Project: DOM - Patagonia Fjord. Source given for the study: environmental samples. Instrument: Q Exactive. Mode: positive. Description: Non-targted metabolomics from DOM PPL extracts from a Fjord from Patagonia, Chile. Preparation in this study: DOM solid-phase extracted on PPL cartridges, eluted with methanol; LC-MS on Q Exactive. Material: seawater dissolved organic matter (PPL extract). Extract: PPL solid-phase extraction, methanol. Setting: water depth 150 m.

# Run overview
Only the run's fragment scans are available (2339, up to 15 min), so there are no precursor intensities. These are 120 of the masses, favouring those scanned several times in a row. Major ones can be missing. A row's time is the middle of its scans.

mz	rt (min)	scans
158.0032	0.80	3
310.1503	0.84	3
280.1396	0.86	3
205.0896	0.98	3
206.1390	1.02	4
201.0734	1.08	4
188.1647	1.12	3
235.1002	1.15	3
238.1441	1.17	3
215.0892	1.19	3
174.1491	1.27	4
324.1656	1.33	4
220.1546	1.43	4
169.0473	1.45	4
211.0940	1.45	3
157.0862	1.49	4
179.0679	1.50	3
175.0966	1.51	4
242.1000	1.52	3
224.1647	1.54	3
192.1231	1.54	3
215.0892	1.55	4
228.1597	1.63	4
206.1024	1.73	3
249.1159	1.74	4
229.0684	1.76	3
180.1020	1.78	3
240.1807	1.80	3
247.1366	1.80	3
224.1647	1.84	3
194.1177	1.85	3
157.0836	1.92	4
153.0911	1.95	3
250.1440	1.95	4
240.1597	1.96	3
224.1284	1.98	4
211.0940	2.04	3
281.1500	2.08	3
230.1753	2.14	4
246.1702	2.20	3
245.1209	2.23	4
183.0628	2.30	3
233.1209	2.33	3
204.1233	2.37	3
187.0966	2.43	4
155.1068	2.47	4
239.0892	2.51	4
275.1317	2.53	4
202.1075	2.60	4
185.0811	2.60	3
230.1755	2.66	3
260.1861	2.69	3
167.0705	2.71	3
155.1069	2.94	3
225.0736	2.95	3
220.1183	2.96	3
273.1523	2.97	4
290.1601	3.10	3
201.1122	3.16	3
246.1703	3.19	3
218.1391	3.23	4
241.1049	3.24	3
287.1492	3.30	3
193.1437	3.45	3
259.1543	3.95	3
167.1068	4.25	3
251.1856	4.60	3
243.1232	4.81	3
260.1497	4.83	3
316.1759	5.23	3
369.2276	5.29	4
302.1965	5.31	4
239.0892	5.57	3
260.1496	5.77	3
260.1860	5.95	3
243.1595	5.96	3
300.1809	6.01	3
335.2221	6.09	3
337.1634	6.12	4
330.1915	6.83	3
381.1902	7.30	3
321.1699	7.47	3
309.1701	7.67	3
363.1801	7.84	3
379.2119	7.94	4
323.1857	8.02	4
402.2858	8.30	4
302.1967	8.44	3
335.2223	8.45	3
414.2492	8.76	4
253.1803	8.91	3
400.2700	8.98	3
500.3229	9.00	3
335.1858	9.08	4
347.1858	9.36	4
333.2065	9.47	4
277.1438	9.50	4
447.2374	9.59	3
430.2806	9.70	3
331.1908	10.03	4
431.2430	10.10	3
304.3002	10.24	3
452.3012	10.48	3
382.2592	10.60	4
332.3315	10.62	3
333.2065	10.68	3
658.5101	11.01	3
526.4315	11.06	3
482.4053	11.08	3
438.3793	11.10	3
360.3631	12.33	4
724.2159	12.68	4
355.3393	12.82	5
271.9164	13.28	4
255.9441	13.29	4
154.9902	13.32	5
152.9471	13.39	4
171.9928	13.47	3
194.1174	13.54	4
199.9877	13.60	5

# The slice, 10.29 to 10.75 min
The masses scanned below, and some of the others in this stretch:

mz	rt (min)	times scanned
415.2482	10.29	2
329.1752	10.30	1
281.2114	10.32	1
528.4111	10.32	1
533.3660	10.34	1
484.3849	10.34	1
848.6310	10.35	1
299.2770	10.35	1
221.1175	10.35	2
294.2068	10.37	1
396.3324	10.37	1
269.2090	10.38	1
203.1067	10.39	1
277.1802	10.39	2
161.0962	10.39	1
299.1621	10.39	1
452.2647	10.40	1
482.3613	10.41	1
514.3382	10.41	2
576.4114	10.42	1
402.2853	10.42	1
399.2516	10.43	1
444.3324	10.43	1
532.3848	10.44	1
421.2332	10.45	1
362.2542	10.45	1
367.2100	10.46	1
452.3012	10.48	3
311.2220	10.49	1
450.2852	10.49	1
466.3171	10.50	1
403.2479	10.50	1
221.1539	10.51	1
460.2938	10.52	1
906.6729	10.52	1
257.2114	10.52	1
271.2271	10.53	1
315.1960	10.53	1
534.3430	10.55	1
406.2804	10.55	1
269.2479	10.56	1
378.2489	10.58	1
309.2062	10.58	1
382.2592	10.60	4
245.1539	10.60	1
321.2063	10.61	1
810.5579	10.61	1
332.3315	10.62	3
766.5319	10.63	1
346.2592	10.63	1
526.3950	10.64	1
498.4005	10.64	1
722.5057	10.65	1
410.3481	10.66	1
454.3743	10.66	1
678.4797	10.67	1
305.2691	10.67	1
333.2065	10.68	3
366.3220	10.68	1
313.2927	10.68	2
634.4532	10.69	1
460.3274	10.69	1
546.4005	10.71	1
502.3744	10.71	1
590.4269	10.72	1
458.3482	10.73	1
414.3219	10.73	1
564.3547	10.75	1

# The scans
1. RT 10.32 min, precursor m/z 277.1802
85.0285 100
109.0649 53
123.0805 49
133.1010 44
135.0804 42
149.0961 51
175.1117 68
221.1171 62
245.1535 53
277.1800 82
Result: Ion formula C17H25O3+; adduct and structure open. (p = 1.00)

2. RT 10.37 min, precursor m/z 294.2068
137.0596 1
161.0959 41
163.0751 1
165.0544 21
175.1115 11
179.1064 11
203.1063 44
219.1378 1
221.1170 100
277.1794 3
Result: Ion formula C17H28NO3+; adduct and structure open. (p = 1.00) Likely class: Benzene and substituted derivatives.

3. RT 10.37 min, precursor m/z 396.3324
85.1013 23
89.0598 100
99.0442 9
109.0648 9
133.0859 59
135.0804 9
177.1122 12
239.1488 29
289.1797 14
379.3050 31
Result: Neutral losses: NH3 to 379.3050. Best ion formula, uncertain: C20H46NO6+. A better scan would help confirm this. (p = 0.82).
Candidates for C20H42O6 [M+NH4]+, with the chance of each:
  2-[2-[2-[2-(2-decoxyethoxy)ethoxy]ethoxy]ethoxy]ethanol, CCCCCCCCCCOCCOCCOCCOCCOCCO, p=0.14
  CCCCCCCCCCC(O)COCCOCCOCCOCCO, p=0.04
  something else, p=0.82

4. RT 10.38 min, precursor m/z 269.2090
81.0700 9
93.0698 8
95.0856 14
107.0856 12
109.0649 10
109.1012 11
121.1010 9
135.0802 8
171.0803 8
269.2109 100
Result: Unassigned.

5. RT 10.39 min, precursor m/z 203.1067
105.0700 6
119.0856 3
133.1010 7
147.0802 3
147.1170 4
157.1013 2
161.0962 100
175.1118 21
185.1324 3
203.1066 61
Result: Ion formula C13H15O2+; adduct and structure open. (p = 1.00)

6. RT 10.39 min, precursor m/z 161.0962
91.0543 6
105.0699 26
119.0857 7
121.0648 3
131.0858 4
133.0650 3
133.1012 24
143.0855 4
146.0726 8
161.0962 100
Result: Fragments: 131.0858 C10H11+, 119.0857 C9H11+, 105.0699 C8H9+, 91.0543 C7H7+. Level 3: related to the [M+H]+ ion of 4-Phenyl-3-buten-2-one, CC(=O)C=Cc1ccccc1, with +CH2 (+14.0157 Da). (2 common, 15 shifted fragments) Formula C11H12O, [M+H]+. Probably one more CH2 (methylated form or homolog); the site is not known. Treat the relationship as a lead only.

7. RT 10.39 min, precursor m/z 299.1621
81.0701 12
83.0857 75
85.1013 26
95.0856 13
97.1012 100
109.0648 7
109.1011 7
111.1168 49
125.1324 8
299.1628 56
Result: Likely formula C17H24O3 ([M+Na]+, ion C17H24NaO3+). (p = 0.95)

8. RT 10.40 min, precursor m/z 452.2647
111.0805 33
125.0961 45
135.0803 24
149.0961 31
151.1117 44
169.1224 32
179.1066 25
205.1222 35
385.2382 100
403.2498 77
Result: Best ion formula, uncertain: C24H38NO7+. (p = 0.81)

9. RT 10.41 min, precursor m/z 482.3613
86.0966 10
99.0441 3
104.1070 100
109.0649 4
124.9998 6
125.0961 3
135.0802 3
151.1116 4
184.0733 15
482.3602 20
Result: Likely the lipid LPC O-16:0 (C24H52NO6P, [M+H]+). (p = 0.79)

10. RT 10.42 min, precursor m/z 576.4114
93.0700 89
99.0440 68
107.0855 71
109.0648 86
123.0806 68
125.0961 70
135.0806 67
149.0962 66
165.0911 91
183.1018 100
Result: Likely formula C30H54O9 ([M+NH4]+, ion C30H58NO9+). A better scan would help confirm this. (p = 0.89).
Candidates for C30H54O9 [M+NH4]+, with the chance of each:
  Anapoe-X-114, CC(C)(C)CC(C)(C)c1ccc(OCCOCCOCCOCCOCCOCCOCCOCCO)cc1, p=0.43
  CCCCCCCCc1ccc(OCCOCCOCCOCCOCCOCCOCCOCCO)cc1, p=0.09
  something else, p=0.48

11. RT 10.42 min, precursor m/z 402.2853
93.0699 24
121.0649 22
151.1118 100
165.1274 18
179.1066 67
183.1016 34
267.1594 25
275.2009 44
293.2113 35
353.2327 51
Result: Likely formula C21H36O6 ([M+NH4]+, ion C21H40NO6+). (p = 0.96)

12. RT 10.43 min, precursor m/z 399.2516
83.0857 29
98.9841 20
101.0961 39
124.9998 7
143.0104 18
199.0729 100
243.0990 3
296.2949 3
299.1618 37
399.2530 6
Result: Fragment formulas: 199.0729 C6H16O5P+, 101.0961 C6H13O+. C18H39O7P, [M+H]+: Tri(butoxyethyl)phosphate or an isomer (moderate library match). C(C)CCOCCOP(=O)(OCCOCCCC)OCCOCCCC

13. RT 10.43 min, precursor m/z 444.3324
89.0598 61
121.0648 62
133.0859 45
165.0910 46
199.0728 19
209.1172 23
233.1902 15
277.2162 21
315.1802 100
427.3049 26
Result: Neutral losses: NH3 to 427.3049. Fragments: 427.3049 C24H43O6+, 315.1802 C16H27O6+, 233.1902 C16H25O+, 209.1172 C12H17O3+. Tentatively CC(C)(C)CC(C)(C)c1ccc(OCCOCCOCCOCCOCCO)cc1 or a related isomer (C24H42O6, [M+NH4]+). (p = 0.52). Likely class: Benzene and substituted derivatives.
Candidates for C24H42O6 [M+NH4]+, with the chance of each:
  CC(C)(C)CC(C)(C)c1ccc(OCCOCCOCCOCCOCCO)cc1, p=0.35
  something else, p=0.65

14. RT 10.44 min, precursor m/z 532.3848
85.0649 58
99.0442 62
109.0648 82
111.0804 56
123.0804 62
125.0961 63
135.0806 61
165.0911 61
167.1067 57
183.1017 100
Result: [M+NH4]+ of C28H50O8; best candidate, uncertain: CC(C)(C)CC(C)(C)c1ccc(OCCOCCOCCOCCOCCOCCOCCO)cc1. (p = 0.64). Likely class: Benzene and substituted derivatives. A better scan would help confirm this.
Candidates for C28H50O8 [M+NH4]+, with the chance of each:
  CC(C)(C)CC(C)(C)c1ccc(OCCOCCOCCOCCOCCOCCOCCO)cc1, p=0.64
  something else, p=0.36

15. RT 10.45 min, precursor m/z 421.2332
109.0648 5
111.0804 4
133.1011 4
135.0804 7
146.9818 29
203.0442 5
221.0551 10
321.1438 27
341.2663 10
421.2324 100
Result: Comes out with scan 12, and together they fit one molecule, C18H39O7P, as [M+H]+ there and [M+Na]+ here. Neutral losses: HPO3 to 341.2663. Likely Tri(butoxyethyl)phosphate, CCCCOCCOP(=O)(OCCOCCCC)OCCOCCCC (C18H39O7P, [M+Na]+). (p = 0.78). Likely class: Organic phosphoric acids and derivatives.
Candidates for C18H39O7P [M+Na]+, with the chance of each:
  Tri(butoxyethyl)phosphate, CCCCOCCOP(=O)(OCCOCCCC)OCCOCCCC, p=0.78
  tris(6-hydroxyhexyl) phosphate, O=P(OCCCCCCO)(OCCCCCCO)OCCCCCCO, p=0.06
  tris[2-(2-methylpropoxy)ethyl] phosphate, CC(C)COCCOP(=O)(OCCOCC(C)C)OCCOCC(C)C, p=0.05
  something else, p=0.11

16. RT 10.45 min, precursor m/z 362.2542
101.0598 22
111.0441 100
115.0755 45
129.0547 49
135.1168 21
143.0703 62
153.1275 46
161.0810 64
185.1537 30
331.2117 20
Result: Ion formula C18H36NO6+; adduct and structure open. (p = 1.00)

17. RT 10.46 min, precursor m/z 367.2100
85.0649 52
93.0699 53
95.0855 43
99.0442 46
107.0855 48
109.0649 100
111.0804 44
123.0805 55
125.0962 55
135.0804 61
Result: Likely formula C18H32O6 ([M+Na]+, ion C18H32NaO6+). Another ion of the same compound would help confirm this. (p = 0.93)

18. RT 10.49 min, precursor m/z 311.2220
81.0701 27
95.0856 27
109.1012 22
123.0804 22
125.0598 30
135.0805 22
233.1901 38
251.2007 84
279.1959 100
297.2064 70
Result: Peaks explained: 297.2064 C17H29O4+, 279.1959 C17H27O3+, 251.2007 C16H27O2+, 233.1901 C16H25O+. Ion formula C18H31O4+; adduct and structure open. (p = 0.99)

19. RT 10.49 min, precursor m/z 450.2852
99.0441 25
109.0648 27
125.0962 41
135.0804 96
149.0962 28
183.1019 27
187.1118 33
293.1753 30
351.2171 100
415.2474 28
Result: Ion formula C25H40NO6+; adduct and structure open. (p = 0.98)

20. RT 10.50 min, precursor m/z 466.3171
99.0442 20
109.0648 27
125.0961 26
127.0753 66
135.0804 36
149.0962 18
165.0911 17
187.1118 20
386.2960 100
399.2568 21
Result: Assigned product ions: 127.0753 C7H11O2+, 109.0648 C7H9O+. Likely formula C26H40O6 ([M+NH4]+, ion C26H44NO6+). (p = 0.98)

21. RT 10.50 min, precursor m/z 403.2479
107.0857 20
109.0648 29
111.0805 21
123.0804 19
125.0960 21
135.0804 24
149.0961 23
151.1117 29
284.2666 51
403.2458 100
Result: Likely formula C24H34O5 ([M+H]+, ion C24H35O5+). (p = 0.83)

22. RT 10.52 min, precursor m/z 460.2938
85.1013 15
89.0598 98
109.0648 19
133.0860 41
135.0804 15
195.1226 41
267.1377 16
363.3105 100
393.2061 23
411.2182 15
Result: Tentatively CCCCCCCCCCCCOCCOCCOCCOCCOS(=O)(=O)O or a related isomer (C20H42O8S, [M+NH4]+). (p = 0.68) Likely class: Organic sulfuric acids and derivatives. A better scan would help confirm this.

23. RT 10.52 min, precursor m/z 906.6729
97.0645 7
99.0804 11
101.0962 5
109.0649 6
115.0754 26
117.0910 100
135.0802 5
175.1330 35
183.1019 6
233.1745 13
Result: Assigned ions: 233.1745 C12H25O4+, 175.1330 C9H19O3+, 117.0910 C6H13O2+, 115.0754 C6H11O2+. Likely CC(O)COC(C)COC(C)COC(C)COC(C)COC(C)COC(C)COC(C)COC(C)COC(C)COC(C)COC(C)COC(C)COC(C)COC(C)CO (C45H92O16, [M+NH4]+). (p = 0.74).
Candidates for C45H92O16 [M+NH4]+, with the chance of each:
  CC(O)COC(C)COC(C)COC(C)COC(C)COC(C)COC(C)COC(C)COC(C)COC(C)COC(C)COC(C)COC(C)COC(C)COC(C)CO, p=0.74
  something else, p=0.26

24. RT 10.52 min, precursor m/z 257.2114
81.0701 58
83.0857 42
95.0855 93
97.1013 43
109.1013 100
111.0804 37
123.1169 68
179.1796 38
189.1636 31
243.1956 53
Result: Assigned product ions: 123.1169 C9H15+, 109.1013 C8H13+, 95.0855 C7H11+. Likely formula C15H28O3 ([M+H]+, ion C15H29O3+). (p = 0.94).
Candidates for C15H28O3 [M+H]+, with the chance of each:
  methyl 12-oxotetradecanoate, CCC(=O)CCCCCCCCCCC(=O)OC, p=0.15
  something else, p=0.85

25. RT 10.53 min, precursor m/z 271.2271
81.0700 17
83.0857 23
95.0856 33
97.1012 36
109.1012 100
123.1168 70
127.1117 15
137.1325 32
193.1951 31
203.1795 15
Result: Likely formula C16H30O3 ([M+H]+, ion C16H31O3+). (p = 0.90)

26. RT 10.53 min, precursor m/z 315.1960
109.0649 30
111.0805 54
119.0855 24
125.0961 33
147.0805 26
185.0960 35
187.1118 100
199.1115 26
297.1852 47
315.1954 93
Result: Ion formula C20H27O3+; adduct and structure open. (p = 1.00)

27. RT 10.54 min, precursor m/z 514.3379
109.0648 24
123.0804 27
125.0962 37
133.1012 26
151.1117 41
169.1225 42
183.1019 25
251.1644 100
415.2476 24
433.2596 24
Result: Likely formula C27H44O8 ([M+NH4]+, ion C27H48NO8+). (p = 0.96)

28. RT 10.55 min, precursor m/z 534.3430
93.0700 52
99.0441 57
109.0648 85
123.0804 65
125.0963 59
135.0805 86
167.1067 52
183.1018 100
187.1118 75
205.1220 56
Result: Tentatively Cucurbitacin D, CC(C)(O)C=CC(=O)C(C)(O)C1C(O)CC2(C)C3CC=C4C(CC(O)C(=O)C4(C)C)C3(C)C(=O)CC12C or a related isomer (C30H44O7, [M+NH4]+). (p = 0.50).
Candidates for C30H44O7 [M+NH4]+, with the chance of each:
  Cucurbitacin D, CC(C)(O)C=CC(=O)C(C)(O)C1C(O)CC2(C)C3CC=C4C(CC(O)C(=O)C4(C)C)C3(C)C(=O)CC12C, p=0.13
  something else, p=0.87

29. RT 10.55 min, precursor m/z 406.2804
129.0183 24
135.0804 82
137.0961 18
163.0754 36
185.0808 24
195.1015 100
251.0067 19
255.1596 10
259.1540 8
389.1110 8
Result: Best ion formula, uncertain: C20H40NO7+. (p = 0.59)

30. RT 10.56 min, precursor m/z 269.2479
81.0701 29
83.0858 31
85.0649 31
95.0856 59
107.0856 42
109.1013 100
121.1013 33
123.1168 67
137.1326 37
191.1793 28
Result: Likely formula C17H32O2 ([M+H]+, ion C17H33O2+). (p = 0.92)

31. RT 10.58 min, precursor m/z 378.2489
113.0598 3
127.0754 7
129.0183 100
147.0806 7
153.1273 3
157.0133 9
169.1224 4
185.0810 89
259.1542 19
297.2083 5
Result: [M+NH4]+ of C18H32O7; best candidate, uncertain: Tributyl citrate, CCCCOC(=O)CC(O)(CC(=O)OCCCC)C(=O)OCCCC. (p = 0.57). Likely class: Carboxylic acids and derivatives.
Candidates for C18H32O7 [M+NH4]+, with the chance of each:
  Tributyl citrate, CCCCOC(=O)CC(O)(CC(=O)OCCCC)C(=O)OCCCC, p=0.57
  tris(2-methylpropyl) 2-hydroxypropane-1,2,3-tricarboxylate, CC(C)COC(=O)CC(O)(CC(=O)OCC(C)C)C(=O)OCC(C)C, p=0.10
  CCCCOC(=O)CC(O)(CC(=O)OCC(C)C)C(=O)OCC(C)C, p=0.04
  something else, p=0.29

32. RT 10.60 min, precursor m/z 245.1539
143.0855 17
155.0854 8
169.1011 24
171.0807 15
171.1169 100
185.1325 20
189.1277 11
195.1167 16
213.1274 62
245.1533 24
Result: Assigned ions: 213.1274 C15H17O+, 171.1169 C13H15+. Ion formula C16H21O2+; adduct and structure open. (p = 0.99)

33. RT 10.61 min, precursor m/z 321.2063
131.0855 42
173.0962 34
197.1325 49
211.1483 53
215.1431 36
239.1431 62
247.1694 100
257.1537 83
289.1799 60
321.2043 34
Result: Assigned product ions: 257.1537 C17H21O2+, 247.1694 C16H23O2+. Ion formula C19H29O4+; adduct and structure open. (p = 1.00)

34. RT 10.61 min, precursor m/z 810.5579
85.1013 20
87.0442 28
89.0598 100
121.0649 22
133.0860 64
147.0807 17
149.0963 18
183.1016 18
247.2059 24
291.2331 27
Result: Tentatively CCCCCCCCCc1ccc(OCCOCCOCCOCCOCCOCCOCCOCCOCCOCCOCCOCCOCCO)cc1 or a related isomer (C41H76O14, [M+NH4]+). (p = 0.52).
Candidates for C41H76O14 [M+NH4]+, with the chance of each:
  CCCCCCCCCc1ccc(OCCOCCOCCOCCOCCOCCOCCOCCOCCOCCOCCOCCOCCO)cc1, p=0.23
  CCCCCCC(C)(C)c1ccc(OCCOCCOCCOCCOCCOCCOCCOCCOCCOCCOCCOCCOCCO)cc1, p=0.05
  CCC(C)CCC(CC)c1ccc(OCCOCCOCCOCCOCCOCCOCCOCCOCCOCCOCCOCCOCCO)cc1, p=0.05
  CCCCCC(C)(CC)c1ccc(OCCOCCOCCOCCOCCOCCOCCOCCOCCOCCOCCOCCOCCO)cc1, p=0.03
  something else, p=0.64

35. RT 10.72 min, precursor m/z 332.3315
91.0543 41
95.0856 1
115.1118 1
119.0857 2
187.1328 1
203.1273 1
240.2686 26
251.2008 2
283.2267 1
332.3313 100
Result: Assigned ions: 240.2686 C16H34N+, 119.0857 C9H11+, 91.0543 C7H7+. Benzyl-dimethyl-tetradecylammonium, CCCCCCCCCCCCCC[N+](C)(C)Cc1ccccc1 or a close isomer (C23H42N, [M]+). (p = 0.97) Likely class: Benzene and substituted derivatives.

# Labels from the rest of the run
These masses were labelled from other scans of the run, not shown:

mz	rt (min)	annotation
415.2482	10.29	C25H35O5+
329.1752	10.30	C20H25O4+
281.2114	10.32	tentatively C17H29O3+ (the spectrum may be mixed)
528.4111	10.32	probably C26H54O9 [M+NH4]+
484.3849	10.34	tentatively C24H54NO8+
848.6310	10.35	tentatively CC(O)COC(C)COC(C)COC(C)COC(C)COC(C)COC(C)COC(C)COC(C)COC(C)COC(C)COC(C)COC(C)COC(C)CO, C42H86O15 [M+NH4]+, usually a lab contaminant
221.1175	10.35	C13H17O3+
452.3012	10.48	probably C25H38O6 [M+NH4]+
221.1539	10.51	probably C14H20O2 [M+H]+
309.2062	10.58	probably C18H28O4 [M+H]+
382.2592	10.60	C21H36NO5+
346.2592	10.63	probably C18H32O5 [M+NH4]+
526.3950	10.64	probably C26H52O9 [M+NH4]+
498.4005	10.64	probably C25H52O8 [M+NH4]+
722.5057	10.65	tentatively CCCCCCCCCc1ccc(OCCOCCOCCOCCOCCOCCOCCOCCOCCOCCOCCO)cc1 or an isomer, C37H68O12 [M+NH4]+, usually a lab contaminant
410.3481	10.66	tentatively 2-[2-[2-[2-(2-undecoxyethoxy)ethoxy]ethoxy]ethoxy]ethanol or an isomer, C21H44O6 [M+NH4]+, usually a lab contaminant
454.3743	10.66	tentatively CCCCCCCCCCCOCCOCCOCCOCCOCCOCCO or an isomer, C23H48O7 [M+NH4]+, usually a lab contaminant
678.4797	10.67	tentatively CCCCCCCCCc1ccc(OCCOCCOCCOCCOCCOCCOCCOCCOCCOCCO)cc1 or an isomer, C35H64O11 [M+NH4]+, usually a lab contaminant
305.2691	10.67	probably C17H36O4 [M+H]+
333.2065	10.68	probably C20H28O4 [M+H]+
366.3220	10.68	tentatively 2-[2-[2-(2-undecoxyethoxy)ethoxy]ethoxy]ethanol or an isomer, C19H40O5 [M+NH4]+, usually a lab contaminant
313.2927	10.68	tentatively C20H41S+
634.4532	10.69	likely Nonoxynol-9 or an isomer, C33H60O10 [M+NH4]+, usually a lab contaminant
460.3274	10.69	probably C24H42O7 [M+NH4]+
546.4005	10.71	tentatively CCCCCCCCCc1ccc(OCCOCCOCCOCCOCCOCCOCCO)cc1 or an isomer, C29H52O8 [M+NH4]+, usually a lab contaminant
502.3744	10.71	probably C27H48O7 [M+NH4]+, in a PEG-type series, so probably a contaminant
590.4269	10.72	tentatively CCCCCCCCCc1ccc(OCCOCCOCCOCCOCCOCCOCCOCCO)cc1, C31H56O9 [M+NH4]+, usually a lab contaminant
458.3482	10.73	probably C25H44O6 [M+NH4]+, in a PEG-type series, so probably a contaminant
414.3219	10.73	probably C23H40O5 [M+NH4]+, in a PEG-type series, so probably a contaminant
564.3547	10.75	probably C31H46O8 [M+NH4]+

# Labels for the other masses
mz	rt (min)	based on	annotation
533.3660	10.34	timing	probably [M+Na]+ of the molecule that gives 528.4111 (C26H54O9)
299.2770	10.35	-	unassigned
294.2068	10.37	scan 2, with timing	probably [M+NH4]+ of the molecule that gives 299.1621 (C17H24O3)
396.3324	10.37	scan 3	tentatively C20H46NO6+
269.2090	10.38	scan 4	unassigned
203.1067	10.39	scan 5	C13H15O2+
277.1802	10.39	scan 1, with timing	probably [M+H]+ of the molecule that gives 299.1621 (C17H24O3)
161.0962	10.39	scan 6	probably C11H12O [M+H]+
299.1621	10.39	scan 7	probably C17H24O3 [M+Na]+
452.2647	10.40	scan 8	tentatively C24H38NO7+
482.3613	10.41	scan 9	likely LPC O-16:0, C24H52NO6P [M+H]+
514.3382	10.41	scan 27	probably C27H44O8 [M+NH4]+
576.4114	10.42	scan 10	probably C30H54O9 [M+NH4]+
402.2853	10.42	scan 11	probably C21H36O6 [M+NH4]+
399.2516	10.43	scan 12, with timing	probably [M+H]+ of the molecule that gives 421.2332 (likely Tri(butoxyethyl)phosphate), usually a lab contaminant
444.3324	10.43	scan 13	tentatively CC(C)(C)CC(C)(C)c1ccc(OCCOCCOCCOCCOCCO)cc1 or an isomer, C24H42O6 [M+NH4]+, usually a lab contaminant
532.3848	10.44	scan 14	tentatively CC(C)(C)CC(C)(C)c1ccc(OCCOCCOCCOCCOCCOCCOCCO)cc1, C28H50O8 [M+NH4]+, usually a lab contaminant
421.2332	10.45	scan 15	likely Tri(butoxyethyl)phosphate, C18H39O7P [M+Na]+, usually a lab contaminant
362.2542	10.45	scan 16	C18H36NO6+
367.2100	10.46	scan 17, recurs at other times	probably C18H32O6 [M+Na]+ (perhaps background, or a peak's tail)
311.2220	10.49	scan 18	C18H31O4+
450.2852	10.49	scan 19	C25H40NO6+
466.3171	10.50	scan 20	probably C26H40O6 [M+NH4]+
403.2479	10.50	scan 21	probably C24H34O5 [M+H]+
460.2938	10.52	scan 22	tentatively CCCCCCCCCCCCOCCOCCOCCOCCOS(=O)(=O)O or an isomer, C20H42O8S [M+NH4]+, usually a lab contaminant
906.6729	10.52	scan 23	likely CC(O)COC(C)COC(C)COC(C)COC(C)COC(C)COC(C)COC(C)COC(C)COC(C)COC(C)COC(C)COC(C)COC(C)COC(C)CO, C45H92O16 [M+NH4]+, usually a lab contaminant
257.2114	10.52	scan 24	probably C15H28O3 [M+H]+
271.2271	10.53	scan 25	probably C16H30O3 [M+H]+
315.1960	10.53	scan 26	C20H27O3+
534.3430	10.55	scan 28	tentatively Cucurbitacin D or an isomer, C30H44O7 [M+NH4]+
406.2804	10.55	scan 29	tentatively C20H40NO7+
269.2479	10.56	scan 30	probably C17H32O2 [M+H]+
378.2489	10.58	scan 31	tentatively Tributyl citrate, C18H32O7 [M+NH4]+, usually a lab contaminant
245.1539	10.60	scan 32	C16H21O2+
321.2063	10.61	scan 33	C19H29O4+
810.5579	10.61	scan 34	tentatively CCCCCCCCCc1ccc(OCCOCCOCCOCCOCCOCCOCCOCCOCCOCCOCCOCCOCCO)cc1 or an isomer, C41H76O14 [M+NH4]+, usually a lab contaminant
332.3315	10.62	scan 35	Benzyl-dimethyl-tetradecylammonium or an isomer, C23H42N [M]+, usually a lab contaminant
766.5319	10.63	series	likely a PEG-type polymer or detergent, in a series 44.026 Da apart in neutral mass

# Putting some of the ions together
- At 10.32 min, 2 masses probably come from one molecule, C26H54O9: 528.4111 [M+NH4]+ and 533.3660 [M+Na]+.
- At 10.39 min, 3 masses probably come from one molecule, C17H24O3: 299.1621 [M+Na]+, 277.1802 [M+H]+ and 294.2068 [M+NH4]+.
- At 10.45 min, 2 masses probably come from one molecule, likely Tri(butoxyethyl)phosphate (C18H39O7P), usually a lab contaminant: 421.2332 [M+Na]+ and 399.2516 [M+H]+.